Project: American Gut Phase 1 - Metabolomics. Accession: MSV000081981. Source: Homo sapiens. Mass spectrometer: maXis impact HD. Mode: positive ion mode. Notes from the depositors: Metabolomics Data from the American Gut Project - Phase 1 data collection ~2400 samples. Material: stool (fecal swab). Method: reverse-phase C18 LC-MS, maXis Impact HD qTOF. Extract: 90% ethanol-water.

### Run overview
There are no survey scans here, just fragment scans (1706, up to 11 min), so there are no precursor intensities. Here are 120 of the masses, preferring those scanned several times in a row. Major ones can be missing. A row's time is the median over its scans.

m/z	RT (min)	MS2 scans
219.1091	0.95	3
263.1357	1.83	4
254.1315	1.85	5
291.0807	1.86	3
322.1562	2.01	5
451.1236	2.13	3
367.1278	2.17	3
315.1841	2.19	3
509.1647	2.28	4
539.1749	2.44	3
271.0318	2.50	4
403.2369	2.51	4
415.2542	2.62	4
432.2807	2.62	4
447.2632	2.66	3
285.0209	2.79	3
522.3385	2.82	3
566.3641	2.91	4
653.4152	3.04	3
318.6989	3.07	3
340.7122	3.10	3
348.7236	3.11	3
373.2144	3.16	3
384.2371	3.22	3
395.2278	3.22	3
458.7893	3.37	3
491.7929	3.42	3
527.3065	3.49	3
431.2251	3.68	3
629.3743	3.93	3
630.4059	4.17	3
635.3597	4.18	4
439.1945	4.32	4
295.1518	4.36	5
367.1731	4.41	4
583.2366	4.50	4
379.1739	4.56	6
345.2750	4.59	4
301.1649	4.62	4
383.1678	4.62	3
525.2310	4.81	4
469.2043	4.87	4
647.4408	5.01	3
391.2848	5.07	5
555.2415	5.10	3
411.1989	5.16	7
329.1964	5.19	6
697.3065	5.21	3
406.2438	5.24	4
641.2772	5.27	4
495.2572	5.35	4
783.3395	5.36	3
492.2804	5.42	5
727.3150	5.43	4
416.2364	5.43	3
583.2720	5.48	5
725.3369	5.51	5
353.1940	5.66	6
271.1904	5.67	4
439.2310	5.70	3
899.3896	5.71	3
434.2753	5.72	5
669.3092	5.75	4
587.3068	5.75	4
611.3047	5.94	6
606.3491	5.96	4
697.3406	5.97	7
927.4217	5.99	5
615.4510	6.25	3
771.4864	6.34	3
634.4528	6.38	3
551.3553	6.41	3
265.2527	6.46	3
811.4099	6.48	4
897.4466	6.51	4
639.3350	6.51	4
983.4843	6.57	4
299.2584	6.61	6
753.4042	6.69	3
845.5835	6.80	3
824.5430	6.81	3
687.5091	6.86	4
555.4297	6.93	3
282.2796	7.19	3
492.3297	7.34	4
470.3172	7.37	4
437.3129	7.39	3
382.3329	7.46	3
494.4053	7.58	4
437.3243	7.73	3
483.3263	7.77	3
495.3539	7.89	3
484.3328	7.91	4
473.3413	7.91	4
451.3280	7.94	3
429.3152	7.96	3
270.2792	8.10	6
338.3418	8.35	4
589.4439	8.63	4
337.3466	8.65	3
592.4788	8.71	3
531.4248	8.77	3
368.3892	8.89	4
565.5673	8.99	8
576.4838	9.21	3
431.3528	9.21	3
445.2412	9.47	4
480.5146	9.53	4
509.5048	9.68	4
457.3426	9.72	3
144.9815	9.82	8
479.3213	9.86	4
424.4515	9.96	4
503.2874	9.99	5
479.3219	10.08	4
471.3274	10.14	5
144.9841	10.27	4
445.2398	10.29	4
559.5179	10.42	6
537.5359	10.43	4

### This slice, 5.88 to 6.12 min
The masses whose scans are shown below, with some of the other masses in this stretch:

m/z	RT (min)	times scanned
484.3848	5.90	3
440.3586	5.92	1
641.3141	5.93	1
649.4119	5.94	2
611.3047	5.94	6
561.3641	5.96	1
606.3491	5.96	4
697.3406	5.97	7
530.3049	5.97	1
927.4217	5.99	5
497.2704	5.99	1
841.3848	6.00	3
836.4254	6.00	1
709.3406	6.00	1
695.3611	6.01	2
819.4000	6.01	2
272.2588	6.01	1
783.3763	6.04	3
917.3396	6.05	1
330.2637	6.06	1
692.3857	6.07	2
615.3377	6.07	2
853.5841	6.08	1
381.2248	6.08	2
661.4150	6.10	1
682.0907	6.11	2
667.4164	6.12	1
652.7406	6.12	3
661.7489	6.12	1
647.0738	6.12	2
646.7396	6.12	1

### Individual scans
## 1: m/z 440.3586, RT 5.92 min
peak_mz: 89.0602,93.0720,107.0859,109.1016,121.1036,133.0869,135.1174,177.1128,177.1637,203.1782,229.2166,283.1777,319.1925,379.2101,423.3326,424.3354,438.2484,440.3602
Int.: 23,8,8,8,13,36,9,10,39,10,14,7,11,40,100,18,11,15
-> Tentatively CCCCCCCCCCOCCOCCOCCOCCOCCOCCO or a related isomer (C22H46O7, [M+NH4]+). Class: Organooxygen compounds.
Peak assignments: 89.0602: C4H9O2+; 107.0859: C8H11+; 109.1016: C8H13+; 135.1174: C10H15+; 177.1637: C13H21+; 203.1782: C15H23+; 229.2166: C14H29O2+; 423.3326: C22H47O7+ loss of NH3; 440.3602: precursor

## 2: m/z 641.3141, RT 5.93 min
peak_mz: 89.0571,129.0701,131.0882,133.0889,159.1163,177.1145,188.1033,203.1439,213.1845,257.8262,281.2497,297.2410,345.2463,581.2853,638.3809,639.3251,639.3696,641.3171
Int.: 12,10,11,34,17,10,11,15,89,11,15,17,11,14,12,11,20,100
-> Tentative composition C30H50NaO13+. This scan alone may not settle the call.

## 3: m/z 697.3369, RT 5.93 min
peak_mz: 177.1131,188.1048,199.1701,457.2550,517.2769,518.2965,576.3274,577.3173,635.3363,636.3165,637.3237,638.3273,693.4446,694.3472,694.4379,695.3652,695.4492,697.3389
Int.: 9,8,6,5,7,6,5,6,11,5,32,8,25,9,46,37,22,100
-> Tentative composition C33H54NaO14+. This scan alone may not settle the call.

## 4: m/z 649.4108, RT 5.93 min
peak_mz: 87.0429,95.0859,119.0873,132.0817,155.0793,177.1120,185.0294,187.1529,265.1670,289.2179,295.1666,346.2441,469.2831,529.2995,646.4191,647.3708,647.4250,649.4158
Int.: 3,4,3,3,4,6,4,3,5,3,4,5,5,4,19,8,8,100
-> Tentative composition C31H62NaO12+. This ion alone may not settle the call.

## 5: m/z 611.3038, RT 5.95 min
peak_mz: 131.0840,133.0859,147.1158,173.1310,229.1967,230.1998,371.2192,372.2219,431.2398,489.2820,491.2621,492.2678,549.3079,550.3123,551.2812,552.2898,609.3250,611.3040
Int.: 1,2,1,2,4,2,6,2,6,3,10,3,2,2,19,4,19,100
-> Tentative composition C29H48NaO12+. This scan alone may not settle the call.
Peak assignments: 147.1158: C11H15+; 371.2192: C21H32NaO4+; 431.2398: C23H36NaO6+ loss of C6H12O6; 551.2812: C27H44NaO10+ loss of C2H4O2; 611.3040: precursor

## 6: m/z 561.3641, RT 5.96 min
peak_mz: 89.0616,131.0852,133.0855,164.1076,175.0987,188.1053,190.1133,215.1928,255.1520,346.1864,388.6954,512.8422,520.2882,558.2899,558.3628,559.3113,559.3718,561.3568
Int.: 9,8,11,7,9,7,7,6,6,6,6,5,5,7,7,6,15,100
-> Tentative composition C27H54NaO10+. This ion alone may not settle the call.

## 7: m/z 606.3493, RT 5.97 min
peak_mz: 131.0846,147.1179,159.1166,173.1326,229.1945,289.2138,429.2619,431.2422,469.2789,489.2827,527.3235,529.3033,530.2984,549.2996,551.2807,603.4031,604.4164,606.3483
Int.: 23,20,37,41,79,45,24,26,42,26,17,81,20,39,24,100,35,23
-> Tentative composition C29H52NO12+. This scan alone may not settle the call.

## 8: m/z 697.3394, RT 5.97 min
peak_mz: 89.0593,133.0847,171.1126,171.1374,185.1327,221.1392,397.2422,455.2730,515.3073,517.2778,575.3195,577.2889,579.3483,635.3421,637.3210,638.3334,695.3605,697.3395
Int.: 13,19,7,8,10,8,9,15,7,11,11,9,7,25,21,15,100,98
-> Tentative composition C33H54NaO14+. This scan alone may not settle the call.

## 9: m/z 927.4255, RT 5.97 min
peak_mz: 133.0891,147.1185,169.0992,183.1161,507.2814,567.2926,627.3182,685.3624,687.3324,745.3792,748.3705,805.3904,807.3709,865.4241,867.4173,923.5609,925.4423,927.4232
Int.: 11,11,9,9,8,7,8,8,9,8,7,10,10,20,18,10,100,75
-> Tentative composition C43H68NaO20+. This scan alone may not settle the call.

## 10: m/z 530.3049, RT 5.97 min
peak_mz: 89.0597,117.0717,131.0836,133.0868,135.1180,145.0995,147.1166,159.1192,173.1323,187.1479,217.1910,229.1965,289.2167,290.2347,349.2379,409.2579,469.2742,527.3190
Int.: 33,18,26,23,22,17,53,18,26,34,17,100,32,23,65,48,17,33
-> By mass alone: 173.1323 C13H17+, 147.1166 C11H15+, 89.0597 C4H9O2+. Possible markers: 89.0597 (polyethylene glycol unit).

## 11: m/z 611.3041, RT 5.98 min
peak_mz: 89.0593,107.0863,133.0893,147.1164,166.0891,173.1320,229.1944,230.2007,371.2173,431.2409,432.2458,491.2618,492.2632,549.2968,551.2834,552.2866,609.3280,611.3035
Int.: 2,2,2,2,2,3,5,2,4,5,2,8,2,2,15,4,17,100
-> Tentative composition C29H48NaO12+. This scan alone may not settle the call.
Peak assignments: 89.0593: C4H9O2+; 107.0863: C8H11+; 147.1164: C11H15+; 173.1320: C13H17+; 229.1944: C17H25+; 371.2173: C21H32NaO4+; 431.2409: C23H36NaO6+ loss of C6H12O6; 611.3035: precursor

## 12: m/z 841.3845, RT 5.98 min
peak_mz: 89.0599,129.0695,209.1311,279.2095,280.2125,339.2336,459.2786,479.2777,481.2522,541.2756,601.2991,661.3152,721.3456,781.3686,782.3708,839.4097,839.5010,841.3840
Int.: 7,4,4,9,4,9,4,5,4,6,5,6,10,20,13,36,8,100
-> Tentative composition C39H62NaO18+. This ion alone may not settle the call.

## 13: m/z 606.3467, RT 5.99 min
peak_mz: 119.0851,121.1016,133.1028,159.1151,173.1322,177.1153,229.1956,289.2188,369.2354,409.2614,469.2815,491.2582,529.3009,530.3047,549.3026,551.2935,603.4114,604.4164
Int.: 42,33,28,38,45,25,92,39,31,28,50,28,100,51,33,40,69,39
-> Tentative composition C29H52NO12+. This scan alone may not settle the call.
Peak assignments: 119.0851: C9H11+; 121.1016: C9H13+; 173.1322: C13H17+; 229.1956: C17H25+; 409.2614: C26H35NO3+•; 529.3009: C27H45O10+ loss of C2H7NO2; 530.3047: C27H46O10+•; 551.2935: C25H45NO12+•

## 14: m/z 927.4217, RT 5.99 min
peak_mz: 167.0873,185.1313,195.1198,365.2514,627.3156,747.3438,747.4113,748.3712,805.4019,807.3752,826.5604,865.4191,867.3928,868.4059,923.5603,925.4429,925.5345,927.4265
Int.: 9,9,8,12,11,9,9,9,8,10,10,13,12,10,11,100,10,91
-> No confident match or formula.

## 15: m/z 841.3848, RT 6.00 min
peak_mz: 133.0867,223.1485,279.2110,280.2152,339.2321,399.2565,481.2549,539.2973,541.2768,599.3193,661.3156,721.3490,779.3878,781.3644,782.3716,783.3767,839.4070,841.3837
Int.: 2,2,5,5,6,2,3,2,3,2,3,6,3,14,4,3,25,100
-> Tentative composition C39H62NaO18+. This ion alone may not settle the call.
Peak assignments: 223.1485: C17H19+; 279.2110: C21H27+; 339.2321: C23H31O2+; 399.2565: C18H39O9+; 481.2549: C27H38NaO6+; 539.2973: C30H44NaO7+; 541.2768: C29H42NaO8+; 599.3193: C32H48NaO9+; 661.3156: C33H50NaO12+ loss of C6H12O6; 841.3837: precursor

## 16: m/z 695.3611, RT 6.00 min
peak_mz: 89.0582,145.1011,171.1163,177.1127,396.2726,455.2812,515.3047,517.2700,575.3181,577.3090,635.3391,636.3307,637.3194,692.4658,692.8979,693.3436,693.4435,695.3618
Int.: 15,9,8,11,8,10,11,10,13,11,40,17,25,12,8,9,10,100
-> Tentative composition C34H56NaO13+. This scan alone may not settle the call.
Peak assignments: 145.1011: C11H13+; 171.1163: C13H15+; 515.3047: C23H47O12+ loss of C11H9NaO; 635.3391: C32H52NaO11+ loss of C2H4O2; 695.3618: precursor

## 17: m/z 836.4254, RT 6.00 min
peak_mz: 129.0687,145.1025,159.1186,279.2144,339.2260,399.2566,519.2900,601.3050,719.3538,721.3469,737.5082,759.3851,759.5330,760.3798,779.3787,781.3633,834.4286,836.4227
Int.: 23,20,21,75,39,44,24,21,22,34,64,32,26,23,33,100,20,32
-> Tentative composition C39H66NO18+. This scan alone may not settle the call.

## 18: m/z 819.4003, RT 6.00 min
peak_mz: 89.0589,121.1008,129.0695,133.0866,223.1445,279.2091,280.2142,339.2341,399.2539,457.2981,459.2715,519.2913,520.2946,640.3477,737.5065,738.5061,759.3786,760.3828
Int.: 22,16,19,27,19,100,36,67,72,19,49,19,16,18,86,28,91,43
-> Tentative composition C39H63O18+. This scan alone may not settle the call.
Peak assignments: 89.0589: C4H9O2+; 121.1008: C9H13+; 129.0695: C10H9+; 279.2091: C21H27+; 399.2539: C25H35O4+; 457.2981: C21H45O10+; 459.2715: C27H39O6+; 519.2913: C29H43O8+; 640.3477: C33H52O12+•; 759.3786: C37H59O16+ loss of C2H4O2

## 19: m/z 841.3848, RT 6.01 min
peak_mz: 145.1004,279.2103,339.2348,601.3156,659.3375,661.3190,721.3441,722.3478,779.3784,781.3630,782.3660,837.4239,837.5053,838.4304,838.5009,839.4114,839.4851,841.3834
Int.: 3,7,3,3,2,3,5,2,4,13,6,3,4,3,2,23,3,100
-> Tentative composition C39H62NaO18+. This ion alone may not settle the call.
Peak assignments: 145.1004: C11H13+; 279.2103: C21H27+; 601.3156: C28H50NaO12+; 661.3190: C33H50NaO12+ loss of C6H12O6; 721.3441: C37H53O14+; 779.3784: C38H60NaO15+ loss of CH2O3; 841.3834: precursor

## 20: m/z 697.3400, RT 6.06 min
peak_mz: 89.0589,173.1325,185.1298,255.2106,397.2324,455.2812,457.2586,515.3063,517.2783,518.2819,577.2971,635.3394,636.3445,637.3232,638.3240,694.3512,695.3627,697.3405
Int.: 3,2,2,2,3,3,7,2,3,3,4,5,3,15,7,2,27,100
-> Tentative composition C33H54NaO14+. This scan alone may not settle the call.
Peak assignments: 89.0589: C4H9O2+; 173.1325: C13H17+; 255.2106: C19H27+; 397.2324: C23H34NaO4+; 515.3063: C23H47O12+ loss of C10H7NaO2; 517.2783: C27H42NaO8+ loss of C6H12O6; 518.2819: C27H43NaO8+•; 635.3394: C32H52NaO11+ loss of CH2O3; 637.3232: C33H49O12+; 697.3405: precursor

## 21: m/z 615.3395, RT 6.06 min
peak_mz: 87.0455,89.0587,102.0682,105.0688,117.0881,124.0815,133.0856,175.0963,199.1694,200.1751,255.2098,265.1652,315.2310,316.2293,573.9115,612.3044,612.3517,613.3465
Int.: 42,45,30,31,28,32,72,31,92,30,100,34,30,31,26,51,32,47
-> By mass alone: 105.0688 C8H9+, 89.0587 C4H9O2+. Possible markers: 89.0587 (polyethylene glycol unit).

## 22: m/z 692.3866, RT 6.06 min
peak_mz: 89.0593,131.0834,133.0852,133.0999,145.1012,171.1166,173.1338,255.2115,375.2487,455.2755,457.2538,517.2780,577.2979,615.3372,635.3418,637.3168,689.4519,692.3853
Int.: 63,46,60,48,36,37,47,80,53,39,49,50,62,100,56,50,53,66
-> Tentative composition C33H58NO14+. This scan alone may not settle the call.

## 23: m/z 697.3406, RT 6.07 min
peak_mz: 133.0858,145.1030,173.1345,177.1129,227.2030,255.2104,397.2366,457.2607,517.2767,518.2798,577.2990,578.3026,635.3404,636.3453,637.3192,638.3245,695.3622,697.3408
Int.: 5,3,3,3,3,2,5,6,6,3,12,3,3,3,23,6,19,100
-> Tentative composition C33H54NaO14+. This scan alone may not settle the call.
Peak assignments: 255.2104: C19H27+; 397.2366: C23H34NaO4+; 457.2607: C20H41O11+; 517.2767: C27H42NaO8+ loss of C6H12O6; 635.3404: C32H52NaO11+ loss of CH2O3; 636.3453: C32H53NaO11+•; 637.3192: C31H50NaO12+ loss of C2H4O2; 697.3408: precursor

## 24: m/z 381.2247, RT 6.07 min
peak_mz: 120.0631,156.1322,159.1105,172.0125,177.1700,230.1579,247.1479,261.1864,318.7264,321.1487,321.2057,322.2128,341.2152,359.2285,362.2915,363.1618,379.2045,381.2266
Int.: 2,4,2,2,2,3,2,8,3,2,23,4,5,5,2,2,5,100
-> Tentative composition C19H34NaO6+. This scan alone may not settle the call.

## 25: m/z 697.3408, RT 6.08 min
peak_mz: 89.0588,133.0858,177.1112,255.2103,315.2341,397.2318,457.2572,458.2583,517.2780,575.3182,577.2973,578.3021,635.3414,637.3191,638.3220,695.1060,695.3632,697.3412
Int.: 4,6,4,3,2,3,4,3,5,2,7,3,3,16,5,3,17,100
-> Tentative composition C33H54NaO14+. This scan alone may not settle the call.
Peak assignments: 89.0588: C4H9O2+; 255.2103: C19H27+; 397.2318: C23H34NaO4+; 457.2572: C25H38NaO6+; 517.2780: C27H42NaO8+ loss of C6H12O6; 635.3414: C32H52NaO11+ loss of CH2O3; 637.3191: C31H50NaO12+ loss of C2H4O2; 697.3412: precursor

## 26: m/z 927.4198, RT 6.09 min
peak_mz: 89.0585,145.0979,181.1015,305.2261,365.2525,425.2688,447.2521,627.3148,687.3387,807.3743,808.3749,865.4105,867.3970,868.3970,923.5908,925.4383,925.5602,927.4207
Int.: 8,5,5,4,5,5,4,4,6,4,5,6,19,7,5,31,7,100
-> Tentative composition C43H68NaO20+. This scan alone may not settle the call.
Peak assignments: 89.0585: C4H9O2+; 181.1015: C14H13+; 305.2261: C23H29+; 365.2525: C18H37O7+; 425.2688: C27H37O4+; 808.3749: C37H60O19+•; 867.3970: C41H64NaO18+ loss of C2H4O2; 927.4207: precursor

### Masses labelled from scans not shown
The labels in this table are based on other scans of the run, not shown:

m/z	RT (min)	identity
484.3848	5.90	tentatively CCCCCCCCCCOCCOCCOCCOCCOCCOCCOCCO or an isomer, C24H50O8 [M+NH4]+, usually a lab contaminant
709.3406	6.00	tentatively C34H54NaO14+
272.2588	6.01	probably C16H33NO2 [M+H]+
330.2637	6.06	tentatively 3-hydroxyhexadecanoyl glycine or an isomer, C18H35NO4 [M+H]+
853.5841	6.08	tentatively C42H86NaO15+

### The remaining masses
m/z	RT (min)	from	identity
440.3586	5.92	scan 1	tentatively CCCCCCCCCCOCCOCCOCCOCCOCCOCCO or an isomer, C22H46O7 [M+NH4]+, usually a lab contaminant
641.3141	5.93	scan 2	tentatively C30H50NaO13+
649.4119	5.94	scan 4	tentatively C31H62NaO12+
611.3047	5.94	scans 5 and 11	tentatively C29H48NaO12+
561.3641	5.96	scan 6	tentatively C27H54NaO10+
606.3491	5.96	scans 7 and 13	tentatively C29H52NO12+
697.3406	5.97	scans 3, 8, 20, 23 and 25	tentatively C33H54NaO14+
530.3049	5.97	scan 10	unknown
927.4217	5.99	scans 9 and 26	tentatively C43H68NaO20+
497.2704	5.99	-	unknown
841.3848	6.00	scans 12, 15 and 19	tentatively C39H62NaO18+
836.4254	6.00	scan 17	tentatively C39H66NO18+
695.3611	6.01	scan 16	tentatively C34H56NaO13+
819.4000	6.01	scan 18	tentatively C39H63O18+
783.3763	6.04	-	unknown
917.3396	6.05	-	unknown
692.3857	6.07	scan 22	tentatively C33H58NO14+
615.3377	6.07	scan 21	unknown
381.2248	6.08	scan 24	tentatively C19H34NaO6+
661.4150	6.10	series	likely a PEG-type polymer or detergent, in a series 44.026 Da apart in neutral mass
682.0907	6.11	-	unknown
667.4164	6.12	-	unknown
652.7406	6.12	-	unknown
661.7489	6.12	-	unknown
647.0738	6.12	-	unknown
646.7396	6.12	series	likely a PEG-type polymer or detergent, in a series 44.026 Da apart in neutral mass